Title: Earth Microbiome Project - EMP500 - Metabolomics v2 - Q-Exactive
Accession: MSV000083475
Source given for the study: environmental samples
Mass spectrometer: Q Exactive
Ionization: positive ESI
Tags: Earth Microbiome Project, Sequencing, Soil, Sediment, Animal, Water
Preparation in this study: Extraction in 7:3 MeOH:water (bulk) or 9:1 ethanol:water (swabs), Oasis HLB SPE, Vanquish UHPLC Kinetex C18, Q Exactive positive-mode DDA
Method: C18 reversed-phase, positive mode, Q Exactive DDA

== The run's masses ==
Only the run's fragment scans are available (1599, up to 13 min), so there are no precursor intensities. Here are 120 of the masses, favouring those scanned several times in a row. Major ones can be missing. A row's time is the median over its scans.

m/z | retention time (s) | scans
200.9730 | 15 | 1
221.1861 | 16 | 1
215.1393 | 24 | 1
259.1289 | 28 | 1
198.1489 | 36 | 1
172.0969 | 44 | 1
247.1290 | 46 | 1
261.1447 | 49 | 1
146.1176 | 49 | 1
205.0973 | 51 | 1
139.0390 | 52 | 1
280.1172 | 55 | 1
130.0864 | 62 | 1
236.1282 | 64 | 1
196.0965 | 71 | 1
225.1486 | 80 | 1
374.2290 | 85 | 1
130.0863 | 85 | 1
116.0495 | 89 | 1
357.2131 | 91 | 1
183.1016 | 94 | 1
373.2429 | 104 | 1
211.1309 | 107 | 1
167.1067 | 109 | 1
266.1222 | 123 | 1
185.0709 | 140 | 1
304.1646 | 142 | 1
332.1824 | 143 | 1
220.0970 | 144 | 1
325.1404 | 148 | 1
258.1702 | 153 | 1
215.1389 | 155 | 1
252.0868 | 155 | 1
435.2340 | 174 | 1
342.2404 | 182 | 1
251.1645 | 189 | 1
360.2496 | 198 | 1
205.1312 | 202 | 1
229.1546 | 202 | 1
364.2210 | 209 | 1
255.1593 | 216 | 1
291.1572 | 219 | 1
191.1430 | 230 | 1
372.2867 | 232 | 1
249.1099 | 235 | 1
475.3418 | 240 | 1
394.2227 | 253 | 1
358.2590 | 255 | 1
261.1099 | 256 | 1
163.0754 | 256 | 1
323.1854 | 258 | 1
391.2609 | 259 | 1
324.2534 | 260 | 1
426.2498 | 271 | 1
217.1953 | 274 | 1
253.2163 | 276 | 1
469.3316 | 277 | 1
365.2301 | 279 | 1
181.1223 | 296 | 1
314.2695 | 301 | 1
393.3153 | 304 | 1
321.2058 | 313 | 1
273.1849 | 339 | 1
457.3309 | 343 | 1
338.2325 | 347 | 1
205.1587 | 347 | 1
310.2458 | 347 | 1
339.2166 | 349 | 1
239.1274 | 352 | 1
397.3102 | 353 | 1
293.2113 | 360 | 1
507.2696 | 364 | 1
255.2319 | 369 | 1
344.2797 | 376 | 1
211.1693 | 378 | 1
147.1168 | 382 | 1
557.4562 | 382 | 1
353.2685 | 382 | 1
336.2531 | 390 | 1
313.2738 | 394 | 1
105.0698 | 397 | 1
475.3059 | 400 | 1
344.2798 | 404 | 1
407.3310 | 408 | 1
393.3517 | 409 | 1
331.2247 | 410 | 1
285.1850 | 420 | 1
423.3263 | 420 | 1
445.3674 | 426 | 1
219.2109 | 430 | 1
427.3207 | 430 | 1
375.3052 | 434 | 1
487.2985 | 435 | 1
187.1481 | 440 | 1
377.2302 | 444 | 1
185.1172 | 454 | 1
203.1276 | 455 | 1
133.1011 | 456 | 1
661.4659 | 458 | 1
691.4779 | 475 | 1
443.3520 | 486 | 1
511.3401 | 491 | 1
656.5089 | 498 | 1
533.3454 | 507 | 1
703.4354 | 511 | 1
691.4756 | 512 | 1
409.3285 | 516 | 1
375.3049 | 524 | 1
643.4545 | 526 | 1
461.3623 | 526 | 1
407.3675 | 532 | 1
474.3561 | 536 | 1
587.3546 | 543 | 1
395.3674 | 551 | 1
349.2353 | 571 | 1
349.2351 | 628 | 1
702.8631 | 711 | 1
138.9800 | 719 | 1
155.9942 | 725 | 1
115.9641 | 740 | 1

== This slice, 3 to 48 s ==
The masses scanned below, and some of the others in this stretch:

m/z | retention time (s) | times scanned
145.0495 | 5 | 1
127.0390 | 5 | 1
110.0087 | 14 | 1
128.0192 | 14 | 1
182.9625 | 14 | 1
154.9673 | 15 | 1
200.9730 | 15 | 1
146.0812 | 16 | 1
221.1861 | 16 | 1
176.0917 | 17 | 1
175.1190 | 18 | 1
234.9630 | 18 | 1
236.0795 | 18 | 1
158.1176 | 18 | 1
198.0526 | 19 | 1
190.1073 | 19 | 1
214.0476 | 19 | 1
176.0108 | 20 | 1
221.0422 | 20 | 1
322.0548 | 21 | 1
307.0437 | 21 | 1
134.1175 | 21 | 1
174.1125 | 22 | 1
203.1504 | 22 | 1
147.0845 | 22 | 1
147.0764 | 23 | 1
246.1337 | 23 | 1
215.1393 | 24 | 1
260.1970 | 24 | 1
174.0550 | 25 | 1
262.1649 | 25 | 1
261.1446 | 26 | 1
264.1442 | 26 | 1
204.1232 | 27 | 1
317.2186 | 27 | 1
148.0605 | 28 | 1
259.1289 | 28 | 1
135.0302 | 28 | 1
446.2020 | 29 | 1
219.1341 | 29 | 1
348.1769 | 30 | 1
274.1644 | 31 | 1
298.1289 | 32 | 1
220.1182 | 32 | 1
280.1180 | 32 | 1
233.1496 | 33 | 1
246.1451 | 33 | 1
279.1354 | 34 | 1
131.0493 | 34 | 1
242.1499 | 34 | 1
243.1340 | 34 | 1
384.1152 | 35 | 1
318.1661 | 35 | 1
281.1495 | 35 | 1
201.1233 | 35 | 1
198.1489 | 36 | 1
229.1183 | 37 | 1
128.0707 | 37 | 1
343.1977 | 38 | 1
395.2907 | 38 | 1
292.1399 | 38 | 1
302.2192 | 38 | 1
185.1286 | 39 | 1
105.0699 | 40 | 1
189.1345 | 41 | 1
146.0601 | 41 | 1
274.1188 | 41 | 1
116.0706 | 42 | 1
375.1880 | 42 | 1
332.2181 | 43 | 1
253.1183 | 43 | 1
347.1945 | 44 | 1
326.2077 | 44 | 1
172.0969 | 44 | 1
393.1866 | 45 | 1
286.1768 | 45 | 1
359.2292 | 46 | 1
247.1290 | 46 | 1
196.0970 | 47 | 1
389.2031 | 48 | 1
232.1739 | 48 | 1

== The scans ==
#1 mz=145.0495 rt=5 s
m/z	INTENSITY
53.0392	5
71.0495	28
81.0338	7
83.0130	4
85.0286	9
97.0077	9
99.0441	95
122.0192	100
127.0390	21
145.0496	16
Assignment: Ion formula C6H9O4+; adduct and structure open. Confidence 1.00.
Peaks:
145.0496 C6H9O4+ precursor
127.0390 C6H7O3+
99.0441 C5H7O2+
85.0286 C4H5O2+
83.0130 C4H3O2+
81.0338 C5H5O+
71.0495 C4H7O+
53.0392 C4H5+

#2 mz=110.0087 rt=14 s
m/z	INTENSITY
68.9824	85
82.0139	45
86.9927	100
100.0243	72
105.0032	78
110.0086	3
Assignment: Reads as magnesium adduct ion (MgC3H4NO2+). Confidence 0.97.

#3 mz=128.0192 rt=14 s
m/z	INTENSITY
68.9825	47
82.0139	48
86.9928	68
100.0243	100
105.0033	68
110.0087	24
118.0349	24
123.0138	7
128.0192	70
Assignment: Reads as magnesium adduct ion (MgC3H6NO3+). Confidence 0.73.

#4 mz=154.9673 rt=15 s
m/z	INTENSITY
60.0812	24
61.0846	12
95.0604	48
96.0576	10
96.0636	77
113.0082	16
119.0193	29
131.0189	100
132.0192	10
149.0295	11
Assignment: No annotation.

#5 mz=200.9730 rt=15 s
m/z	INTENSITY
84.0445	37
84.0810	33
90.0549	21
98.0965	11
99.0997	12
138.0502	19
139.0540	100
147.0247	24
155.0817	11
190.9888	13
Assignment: Reads as calcium adduct ion (CaC8H3NO3+). A better scan would help confirm this. Confidence 0.87.

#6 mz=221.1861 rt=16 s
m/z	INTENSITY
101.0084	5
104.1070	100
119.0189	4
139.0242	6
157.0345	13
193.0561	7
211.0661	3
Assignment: Tentative composition C10H25N2O3+. Another ion of the same compound would help confirm this. Confidence 0.52.
Peaks:
104.1070 C5H14NO+

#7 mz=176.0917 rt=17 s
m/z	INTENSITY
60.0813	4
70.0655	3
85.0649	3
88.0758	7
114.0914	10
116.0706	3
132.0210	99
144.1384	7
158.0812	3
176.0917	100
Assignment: Ion formula C7H14NO4+; adduct and structure open.

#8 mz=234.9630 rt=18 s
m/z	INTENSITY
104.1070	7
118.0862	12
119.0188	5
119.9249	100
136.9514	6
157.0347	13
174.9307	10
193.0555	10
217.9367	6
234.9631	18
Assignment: Not annotated.

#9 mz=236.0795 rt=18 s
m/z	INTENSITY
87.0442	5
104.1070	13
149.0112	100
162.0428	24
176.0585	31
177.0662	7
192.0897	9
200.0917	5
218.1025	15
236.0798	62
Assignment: [M+K]+ of C9H15N3O2; best candidate, uncertain: Hercynine, C[N+](C)(C)C(Cc1cnc[nH]1)C(=O)[O-]. Another ion of the same compound would help confirm this. Confidence 0.54.
Peaks:
236.0798 C9H15KN3O2+ precursor
192.0897 C8H15KN3+
176.0585 C7H11KN3+
162.0428 C6H9KN3+
149.0112 C5H6KN2O+
104.1070 C5H14NO+
87.0442 C4H7O2+

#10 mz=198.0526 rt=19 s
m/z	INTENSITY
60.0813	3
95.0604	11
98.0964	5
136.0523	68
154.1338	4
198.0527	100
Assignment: [M+K]+ of C7H13NO3; best candidate, uncertain: C2:0 N-Acyl 5-aminovaleric acid, CC(=O)NCCCCC(=O)O. Another ion of the same compound would help confirm this. Confidence 0.66.
Peaks:
198.0527 C7H13KNO3+ precursor
136.0523 C6H11KN+
98.0964 C6H12N+
60.0813 C3H10N+

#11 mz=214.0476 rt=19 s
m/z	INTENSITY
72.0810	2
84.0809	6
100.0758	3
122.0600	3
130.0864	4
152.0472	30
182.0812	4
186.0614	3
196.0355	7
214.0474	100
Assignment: Likely formula C7H13NO4 ([M+K]+, ion C7H13KNO4+). Another ion of the same compound would help confirm this. Confidence 0.76.
Peaks:
214.0474 C7H13KNO4+ precursor
152.0472 C6H11KNO+
130.0864 C6H12NO2+
122.0600 C7H8NO+
100.0758 C5H10NO+
84.0809 C5H10N+
72.0810 C4H10N+

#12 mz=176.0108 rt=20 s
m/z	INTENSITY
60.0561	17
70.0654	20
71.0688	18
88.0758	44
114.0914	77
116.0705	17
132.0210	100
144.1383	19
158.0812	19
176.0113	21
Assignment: Ion formula C7H7KNO2+; adduct and structure open. Another ion of the same compound would help confirm this.

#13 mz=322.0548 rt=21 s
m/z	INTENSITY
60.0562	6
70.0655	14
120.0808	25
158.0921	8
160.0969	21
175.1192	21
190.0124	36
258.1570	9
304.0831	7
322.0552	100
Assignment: Precursor loses C5H8O4 to 190.0124. Low-mass fragments fit 158.0921 C6H12N3O2+, 120.0808 C8H10N+, 70.0655 C4H8N+. Possible markers: 120.0808 (phenylalanine immonium), 70.0655 (proline immonium).

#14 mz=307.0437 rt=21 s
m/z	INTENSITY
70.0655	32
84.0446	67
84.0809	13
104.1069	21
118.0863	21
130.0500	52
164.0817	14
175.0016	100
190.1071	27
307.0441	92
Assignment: Tentative formulas, best first: C8H12N4O7P+ 0.25. Precursor loses C5H8O4 to 175.0016. Low-mass fragments fit 130.0500 C5H8NO3+, 104.1069 C5H14NO+, 84.0809 C5H10N+, 84.0446 C4H6NO+, 70.0655 C4H8N+. Possible markers: 104.1069 (choline), 84.0446 (glutamate or glutamine fragment), 70.0655 (proline immonium).

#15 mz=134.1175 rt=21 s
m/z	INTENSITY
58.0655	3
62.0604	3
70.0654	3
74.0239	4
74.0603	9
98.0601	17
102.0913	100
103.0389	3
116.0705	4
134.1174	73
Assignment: Tentative composition C6H16NO2+. Confidence 0.74.
Peaks:
134.1174 C6H16NO2+ precursor
102.0913 C5H12NO+
74.0603 C3H8NO+

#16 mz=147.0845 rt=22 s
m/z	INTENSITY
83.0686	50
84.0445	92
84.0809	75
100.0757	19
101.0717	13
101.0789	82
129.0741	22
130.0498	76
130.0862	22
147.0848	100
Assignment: Likely formula C6H11NO3 ([M+H]+, ion C6H12NO3+). The selected precursor is its M+1 isotope peak. Confidence 0.90.

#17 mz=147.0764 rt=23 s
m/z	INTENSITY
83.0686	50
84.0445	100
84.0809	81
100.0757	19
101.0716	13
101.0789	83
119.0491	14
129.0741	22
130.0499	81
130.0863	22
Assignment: Precursor loses NH3 to 130.0499, CH2O2 to 101.0716. Low-mass fragments fit 130.0499 C5H8NO3+, 100.0757 C5H10NO+, 84.0809 C5H10N+, 84.0445 C4H6NO+. Possible markers: 84.0809 (lysine or pipecolate immonium), 84.0445 (glutamate or glutamine fragment).

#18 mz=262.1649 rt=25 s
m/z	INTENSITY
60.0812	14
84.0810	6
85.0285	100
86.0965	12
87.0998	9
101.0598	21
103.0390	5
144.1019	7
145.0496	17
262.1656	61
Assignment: Lipid: CAR 5:0;O (C12H23NO5, [M+H]+).
Peaks:
262.1656 C12H24NO5+ precursor
145.0496 C6H9O4+
144.1019 C7H14NO2+
103.0390 C4H7O3+
101.0598 C5H9O2+
86.0965 C5H12N+
85.0285 C4H5O2+
84.0810 C5H10N+
60.0812 C3H10N+

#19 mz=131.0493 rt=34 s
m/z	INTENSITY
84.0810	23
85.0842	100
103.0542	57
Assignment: Precursor loses CO to 103.0542. Low-mass fragments fit 103.0542 C8H7+, 84.0810 C5H10N+. Possible markers: 84.0810 (lysine or pipecolate immonium).

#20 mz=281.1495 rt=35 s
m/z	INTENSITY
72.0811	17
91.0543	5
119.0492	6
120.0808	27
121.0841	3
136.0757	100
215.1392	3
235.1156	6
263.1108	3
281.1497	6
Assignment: [M+H]+ of C14H20N2O4; a weak lead is Val-Tyr, CC(C)C(N)C(=O)NC(Cc1ccc(O)cc1)C(=O)O or something close to it. Confidence 0.67. Likely class: Carboxylic acids and derivatives.
Chance of each structure for C14H20N2O4 [M+H]+:
Val-Tyr, CC(C)C(N)C(=O)NC(Cc1ccc(O)cc1)C(=O)O: 0.21
Tyrosyl-Valine, CC(C)C(NC(=O)C(N)Cc1ccc(O)cc1)C(=O)O: 0.05
something else: 0.74
Peaks:
281.1497 C14H21N2O4+ precursor
136.0757 C8H10NO+
120.0808 C8H10N+
119.0492 C8H7O+
91.0543 C7H7+
72.0811 C4H10N+

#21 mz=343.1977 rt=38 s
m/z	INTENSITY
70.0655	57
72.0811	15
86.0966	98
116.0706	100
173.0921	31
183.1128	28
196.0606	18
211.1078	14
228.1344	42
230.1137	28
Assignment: [M+H]+ of C15H26N4O5; a weak lead is Leu-Asn-Pro, CC(C)CC(N)C(=O)NC(CC(N)=O)C(=O)N1CCCC1C(=O)O or something close to it. Confidence 0.50. Likely class: Polypeptides.
Peaks:
230.1137 C9H16N3O4+
228.1344 C10H18N3O3+
211.1078 C10H15N2O3+
196.0606 C9H10NO4+
183.1128 C9H15N2O2+
173.0921 C7H13N2O3+
116.0706 C5H10NO2+
86.0966 C5H12N+
72.0811 C4H10N+
70.0655 C4H8N+

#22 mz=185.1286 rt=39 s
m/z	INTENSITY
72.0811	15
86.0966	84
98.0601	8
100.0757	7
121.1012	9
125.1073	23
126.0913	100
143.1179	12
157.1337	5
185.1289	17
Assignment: Likely formula C9H16N2O2 ([M+H]+, ion C9H17N2O2+). Confidence 0.79.
Chance of each structure for C9H16N2O2 [M+H]+:
N-[3-(2-oxopyrrolidin-1-yl)propyl]acetamide, CC(=O)NCCCN1CCCC1=O: 0.22
N-(4-acetamidobutyl)prop-2-enamide, C=CC(=O)NCCCCNC(C)=O (in silico): 0.03
something else: 0.75
Peaks:
185.1289 C9H17N2O2+ precursor
157.1337 C8H17N2O+
143.1179 C7H15N2O+
126.0913 C7H12NO+
125.1073 C7H13N2+
100.0757 C5H10NO+
98.0601 C5H8NO+
86.0966 C5H12N+
72.0811 C4H10N+

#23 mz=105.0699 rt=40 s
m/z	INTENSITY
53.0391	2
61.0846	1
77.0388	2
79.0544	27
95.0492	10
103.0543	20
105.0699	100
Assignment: Ion formula C8H9+; adduct and structure open.

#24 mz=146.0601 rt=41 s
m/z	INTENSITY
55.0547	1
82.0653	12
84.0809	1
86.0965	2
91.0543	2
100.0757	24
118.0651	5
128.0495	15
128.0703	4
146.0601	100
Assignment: Ion formula C9H8NO+; adduct and structure open.

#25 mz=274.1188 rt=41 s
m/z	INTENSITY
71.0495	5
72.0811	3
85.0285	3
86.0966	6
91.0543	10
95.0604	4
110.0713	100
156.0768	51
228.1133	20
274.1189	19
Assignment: C14H15N3O3, [M+H]+, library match (level 2). SMILES O=C(Cc1ccccc1)NC(Cc1cnc[nH]1)C(=O)O.
Peaks:
274.1189 C14H16N3O3+ precursor
228.1133 C13H14N3O+
156.0768 C6H10N3O2+ (piece *NC(Cc1cnc[nH]1)C(=O)O)
110.0713 C5H8N3+ histidine immonium
95.0604 C5H7N2+
91.0543 C7H7+ benzyl/tropylium

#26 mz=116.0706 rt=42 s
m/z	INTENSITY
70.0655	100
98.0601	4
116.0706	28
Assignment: Likely formula C5H9NO2 ([M+H]+, ion C5H10NO2+). Confidence 0.98. Likely class: Carboxylic acids and derivatives.
Chance of each structure for C5H9NO2 [M+H]+:
Proline, O=C(O)C1CCCN1: 0.34
2-amino-3-methylbut-3-enoic acid, C=C(C)C(N)C(=O)O: 0.04
something else: 0.62
Peaks:
116.0706 C5H10NO2+ precursor
98.0601 C5H8NO+
70.0655 C4H8N+

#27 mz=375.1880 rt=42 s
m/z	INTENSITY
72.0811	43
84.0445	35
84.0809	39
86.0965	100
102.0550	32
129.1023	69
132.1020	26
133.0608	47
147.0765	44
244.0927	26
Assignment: [M+H]+ of C15H26N4O7; a weak lead is Leu-Asp-Gln, CC(C)CC(N)C(=O)NC(CC(=O)O)C(=O)NC(CCC(N)=O)C(=O)O or something close to it. Confidence 0.51.
Peaks:
244.0927 C9H14N3O5+
147.0765 C5H11N2O3+
133.0608 C4H9N2O3+
132.1020 C6H14NO2+
129.1023 C6H13N2O+
102.0550 C4H8NO2+
86.0965 C5H12N+
84.0809 C5H10N+
84.0445 C4H6NO+
72.0811 C4H10N+

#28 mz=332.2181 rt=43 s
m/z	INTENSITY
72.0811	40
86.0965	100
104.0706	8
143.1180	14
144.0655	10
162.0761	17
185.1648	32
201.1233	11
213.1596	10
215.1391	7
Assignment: Likely formula C15H29N3O5 ([M+H]+, ion C15H30N3O5+). Confidence 0.95.
Chance of each structure for C15H29N3O5 [M+H]+:
Leu-Val-Thr, CC(C)CC(N)C(=O)NC(C(=O)NC(C(=O)O)C(C)O)C(C)C: 0.08
Ile-Val-Thr, CCC(C)C(N)C(=O)NC(C(=O)NC(C(=O)O)C(C)O)C(C)C: 0.03
something else: 0.89
Peaks:
215.1391 C10H19N2O3+
213.1596 C11H21N2O2+
201.1233 C9H17N2O3+
185.1648 C10H21N2O+
162.0761 C6H12NO4+
144.0655 C6H10NO3+
143.1180 C7H15N2O+
104.0706 C4H10NO2+
86.0965 C5H12N+
72.0811 C4H10N+

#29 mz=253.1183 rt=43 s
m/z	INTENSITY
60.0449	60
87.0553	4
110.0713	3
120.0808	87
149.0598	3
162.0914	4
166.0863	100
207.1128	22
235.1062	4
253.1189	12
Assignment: Neutral formula C12H16N2O4 ([M+H]+); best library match Ser-phe, SMILES NC(CO)C(=O)NC(Cc1ccccc1)C(=O)O. Compound class: Organic acids and derivatives / Carboxylic acids and derivatives.
Peaks:
253.1189 C12H17N2O4+ precursor
207.1128 C11H15N2O2+
166.0863 C9H12NO2+ (piece *NC(Cc1ccccc1)C(=O)O)
162.0914 C10H12NO+
149.0598 C9H9O2+ (piece *C(Cc1ccccc1)C(=O)O)
120.0808 C8H10N+ phenylalanine immonium
87.0553 C3H7N2O+
60.0449 C2H6NO+

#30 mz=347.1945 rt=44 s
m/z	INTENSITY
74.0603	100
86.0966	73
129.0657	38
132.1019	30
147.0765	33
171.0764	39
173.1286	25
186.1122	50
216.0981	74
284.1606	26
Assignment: Tentative composition C17H28N2NaO4+. Another ion of the same compound would help confirm this. Confidence 0.59.
Peaks:
186.1122 C9H16NO3+
173.1286 C8H17N2O2+
171.0764 C7H11N2O3+
147.0765 C5H11N2O3+
132.1019 C6H14NO2+
129.0657 C5H9N2O2+
86.0966 C5H12N+
74.0603 C3H8NO+

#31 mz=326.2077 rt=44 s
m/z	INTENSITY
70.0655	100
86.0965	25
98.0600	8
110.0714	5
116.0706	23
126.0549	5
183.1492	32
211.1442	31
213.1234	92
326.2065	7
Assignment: [M+H]+ of C16H27N3O4; a weak lead is Ile-Pro-Pro, CCC(C)C(N)C(=O)N1CCCC1C(=O)N1CCCC1C(=O)O or something close to it. Confidence 0.57. Likely class: Polypeptides.
Peaks:
326.2065 C16H28N3O4+ precursor
213.1234 C10H17N2O3+
211.1442 C11H19N2O2+
183.1492 C10H19N2O+
126.0549 C6H8NO2+
116.0706 C5H10NO2+
110.0714 C5H8N3+
98.0600 C5H8NO+
86.0965 C5H12N+
70.0655 C4H8N+

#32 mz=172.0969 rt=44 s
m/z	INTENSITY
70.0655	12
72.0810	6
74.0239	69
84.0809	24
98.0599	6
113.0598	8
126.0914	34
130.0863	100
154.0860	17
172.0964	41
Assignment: Likely formula C8H13NO3 ([M+H]+, ion C8H14NO3+). A better scan would help confirm this. Confidence 0.77.
Chance of each structure for C8H13NO3 [M+H]+:
8-oxoazocane-2-carboxylic acid, O=C1CCCCCC(C(=O)O)N1: 0.07
2-hexenoylglycine, CCCC=CC(=O)C(N)C(=O)O: 0.05
1-propanoylproline, CCC(=O)N1CCCC1C(=O)O: 0.03
something else: 0.85
Peaks:
172.0964 C8H14NO3+ precursor
154.0860 C8H12NO2+
130.0863 C6H12NO2+
126.0914 C7H12NO+
113.0598 C6H9O2+
98.0599 C5H8NO+
84.0809 C5H10N+
74.0239 C2H4NO2+
72.0810 C4H10N+
70.0655 C4H8N+

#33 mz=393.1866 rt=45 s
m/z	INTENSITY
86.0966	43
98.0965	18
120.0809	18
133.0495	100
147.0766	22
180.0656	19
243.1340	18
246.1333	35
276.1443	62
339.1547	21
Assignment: Precursor loses 3 H2O to 339.1547. Low-mass fragments fit 147.0766 C5H11N2O3+, 133.0495 C5H9O4+, 120.0809 C8H10N+, 98.0965 C6H12N+, 86.0966 C5H12N+. Possible markers: 120.0809 (phenylalanine immonium), 86.0966 (leucine or isoleucine immonium).

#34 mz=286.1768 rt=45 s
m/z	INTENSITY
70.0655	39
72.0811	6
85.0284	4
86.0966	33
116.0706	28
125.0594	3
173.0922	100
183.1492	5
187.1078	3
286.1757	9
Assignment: [M+H]+ of C13H23N3O4; a weak lead is Ile-Pro-Gly, CCC(C)C(N)C(=O)N1CCCC1C(=O)NCC(=O)O or something close to it. Confidence 0.50. Likely class: Carboxylic acids and derivatives.
Peaks:
286.1757 C13H24N3O4+ precursor
183.1492 C10H19N2O+
173.0922 C7H13N2O3+
116.0706 C5H10NO2+
86.0966 C5H12N+
72.0811 C4H10N+
70.0655 C4H8N+

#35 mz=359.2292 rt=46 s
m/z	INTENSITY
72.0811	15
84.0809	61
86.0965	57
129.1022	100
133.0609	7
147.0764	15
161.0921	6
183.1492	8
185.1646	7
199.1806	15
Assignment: Likely formula C16H30N4O5 ([M+H]+, ion C16H31N4O5+). Confidence 0.96. Likely class: Polypeptides.
Peaks:
199.1806 C11H23N2O+
185.1646 C10H21N2O+
183.1492 C10H19N2O+
161.0921 C6H13N2O3+
147.0764 C5H11N2O3+
133.0609 C4H9N2O3+
129.1022 C6H13N2O+
86.0965 C5H12N+
84.0809 C5H10N+
72.0811 C4H10N+

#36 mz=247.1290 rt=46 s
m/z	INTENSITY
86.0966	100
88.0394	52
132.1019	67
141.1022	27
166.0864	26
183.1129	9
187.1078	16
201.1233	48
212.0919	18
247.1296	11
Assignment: [M+H]+, C10H18N2O5, CC(C)CC(NC(=O)C(N)CC(=O)O)C(=O)O, aspartylleucine [level 2] Regioisomers cannot be ruled out by MS2. Class: Organic acids and derivatives / Carboxylic acids and derivatives.
Peaks:
247.1296 C10H19N2O5+ precursor
212.0919 C10H14NO4+
201.1233 C9H17N2O3+
187.1078 C8H15N2O3+
183.1129 C9H15N2O2+
166.0864 C9H12NO2+
141.1022 C7H13N2O+
132.1019 C6H14NO2+
88.0394 C3H6NO2+
86.0966 C5H12N+

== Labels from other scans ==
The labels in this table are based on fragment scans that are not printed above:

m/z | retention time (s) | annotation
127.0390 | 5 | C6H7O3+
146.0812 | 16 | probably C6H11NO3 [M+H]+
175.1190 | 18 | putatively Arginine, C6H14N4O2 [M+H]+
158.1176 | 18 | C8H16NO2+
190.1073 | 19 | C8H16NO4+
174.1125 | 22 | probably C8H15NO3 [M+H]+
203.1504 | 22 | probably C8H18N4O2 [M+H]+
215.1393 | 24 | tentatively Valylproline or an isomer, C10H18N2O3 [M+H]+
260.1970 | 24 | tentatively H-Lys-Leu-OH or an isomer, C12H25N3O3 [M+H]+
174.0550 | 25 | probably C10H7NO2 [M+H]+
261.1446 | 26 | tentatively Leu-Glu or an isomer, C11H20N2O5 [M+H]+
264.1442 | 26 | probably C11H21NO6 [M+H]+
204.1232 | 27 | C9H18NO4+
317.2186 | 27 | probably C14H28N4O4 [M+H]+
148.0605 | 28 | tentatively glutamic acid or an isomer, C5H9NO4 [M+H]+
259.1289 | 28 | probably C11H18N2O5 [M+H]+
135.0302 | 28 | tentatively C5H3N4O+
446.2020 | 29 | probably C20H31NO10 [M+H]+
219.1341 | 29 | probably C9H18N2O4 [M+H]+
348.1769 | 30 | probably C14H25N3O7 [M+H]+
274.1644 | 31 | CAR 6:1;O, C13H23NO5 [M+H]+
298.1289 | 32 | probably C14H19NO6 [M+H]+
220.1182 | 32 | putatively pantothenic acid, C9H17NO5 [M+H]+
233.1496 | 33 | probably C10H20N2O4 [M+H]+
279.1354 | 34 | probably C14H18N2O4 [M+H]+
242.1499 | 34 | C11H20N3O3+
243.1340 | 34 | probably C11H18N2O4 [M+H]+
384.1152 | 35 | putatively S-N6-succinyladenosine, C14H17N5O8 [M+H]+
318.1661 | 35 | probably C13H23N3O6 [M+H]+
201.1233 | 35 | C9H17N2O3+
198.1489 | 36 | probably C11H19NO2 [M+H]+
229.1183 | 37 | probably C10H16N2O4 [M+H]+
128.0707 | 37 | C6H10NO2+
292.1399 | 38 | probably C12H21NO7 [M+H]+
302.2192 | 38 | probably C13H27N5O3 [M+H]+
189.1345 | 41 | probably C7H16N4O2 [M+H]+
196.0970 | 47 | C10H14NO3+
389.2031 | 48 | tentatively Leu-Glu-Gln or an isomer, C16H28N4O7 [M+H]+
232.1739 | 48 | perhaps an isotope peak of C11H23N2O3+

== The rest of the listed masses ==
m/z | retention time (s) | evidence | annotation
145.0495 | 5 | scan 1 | C6H9O4+
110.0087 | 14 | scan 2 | probably a magnesium adduct ion
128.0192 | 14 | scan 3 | probably a magnesium adduct ion
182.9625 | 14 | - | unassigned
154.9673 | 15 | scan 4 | unassigned
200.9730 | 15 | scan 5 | probably a calcium adduct ion
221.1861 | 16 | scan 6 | tentatively C10H25N2O3+
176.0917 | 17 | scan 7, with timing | probably [M+H]+ of the molecule that gives 214.0476 (C7H13NO4)
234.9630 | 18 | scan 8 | unassigned
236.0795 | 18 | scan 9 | tentatively Hercynine, C9H15N3O2 [M+K]+
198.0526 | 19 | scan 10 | tentatively C2:0 N-Acyl 5-aminovaleric acid, C7H13NO3 [M+K]+
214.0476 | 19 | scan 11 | probably C7H13NO4 [M+K]+
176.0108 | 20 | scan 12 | probably C7H7KNO2+
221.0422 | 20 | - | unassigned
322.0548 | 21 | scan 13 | unassigned
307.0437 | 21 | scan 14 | unassigned
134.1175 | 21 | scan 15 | tentatively C6H16NO2+
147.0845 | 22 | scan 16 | perhaps an isotope peak of C6H12NO3+
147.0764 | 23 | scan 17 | unassigned
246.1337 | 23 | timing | probably [M+H-H2O]+ of the molecule that gives 264.1442 (C11H21NO6)
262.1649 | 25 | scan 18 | CAR 5:0;O, C12H23NO5 [M+H]+
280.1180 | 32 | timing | probably [M+H-H2O]+ of the molecule that gives 298.1289 (C14H19NO6)
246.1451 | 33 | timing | probably [M+NH4]+ of the molecule that gives 229.1183 (C10H16N2O4)
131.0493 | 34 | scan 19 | unassigned
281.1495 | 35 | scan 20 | tentatively Val-Tyr or an isomer, C14H20N2O4 [M+H]+
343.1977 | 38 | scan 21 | tentatively Leu-Asn-Pro or an isomer, C15H26N4O5 [M+H]+
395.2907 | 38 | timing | probably [2M+H]+ of the molecule that gives 198.1489 (C11H19NO2)
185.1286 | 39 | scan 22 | probably C9H16N2O2 [M+H]+
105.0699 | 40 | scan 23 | probably C8H9+
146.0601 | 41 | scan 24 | probably C9H8NO+
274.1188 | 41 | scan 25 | putatively O=C(Cc1ccccc1)NC(Cc1cnc[nH]1)C(=O)O, C14H15N3O3 [M+H]+
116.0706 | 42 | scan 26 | probably C5H9NO2 [M+H]+
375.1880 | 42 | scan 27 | tentatively Leu-Asp-Gln or an isomer, C15H26N4O7 [M+H]+
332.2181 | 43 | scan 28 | probably C15H29N3O5 [M+H]+
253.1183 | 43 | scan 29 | putatively Ser-phe, C12H16N2O4 [M+H]+
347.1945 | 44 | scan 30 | tentatively C17H28N2NaO4+
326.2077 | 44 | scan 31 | tentatively Ile-Pro-Pro or an isomer, C16H27N3O4 [M+H]+
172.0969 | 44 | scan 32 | probably C8H13NO3 [M+H]+
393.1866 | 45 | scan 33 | unassigned
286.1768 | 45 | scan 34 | tentatively Ile-Pro-Gly or an isomer, C13H23N3O4 [M+H]+
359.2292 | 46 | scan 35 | probably C16H30N4O5 [M+H]+
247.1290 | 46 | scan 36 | putatively aspartylleucine or an isomer, C10H18N2O5 [M+H]+

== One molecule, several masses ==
- At 19 s, 2 masses probably come from one molecule, C7H13NO4: 214.0476 [M+K]+ and 176.0917 [M+H]+.
- At 26 s, 2 masses probably come from one molecule, C11H21NO6: 264.1442 [M+H]+ and 246.1337 [M+H-H2O]+.
- At 32 s, 2 masses probably come from one molecule, C14H19NO6: 298.1289 [M+H]+ and 280.1180 [M+H-H2O]+.
- At 36 s, 2 masses probably come from one molecule, C11H19NO2: 198.1489 [M+H]+ and 395.2907 [2M+H]+.
- At 37 s, 2 masses probably come from one molecule, C10H16N2O4: 229.1183 [M+H]+ and 246.1451 [M+NH4]+.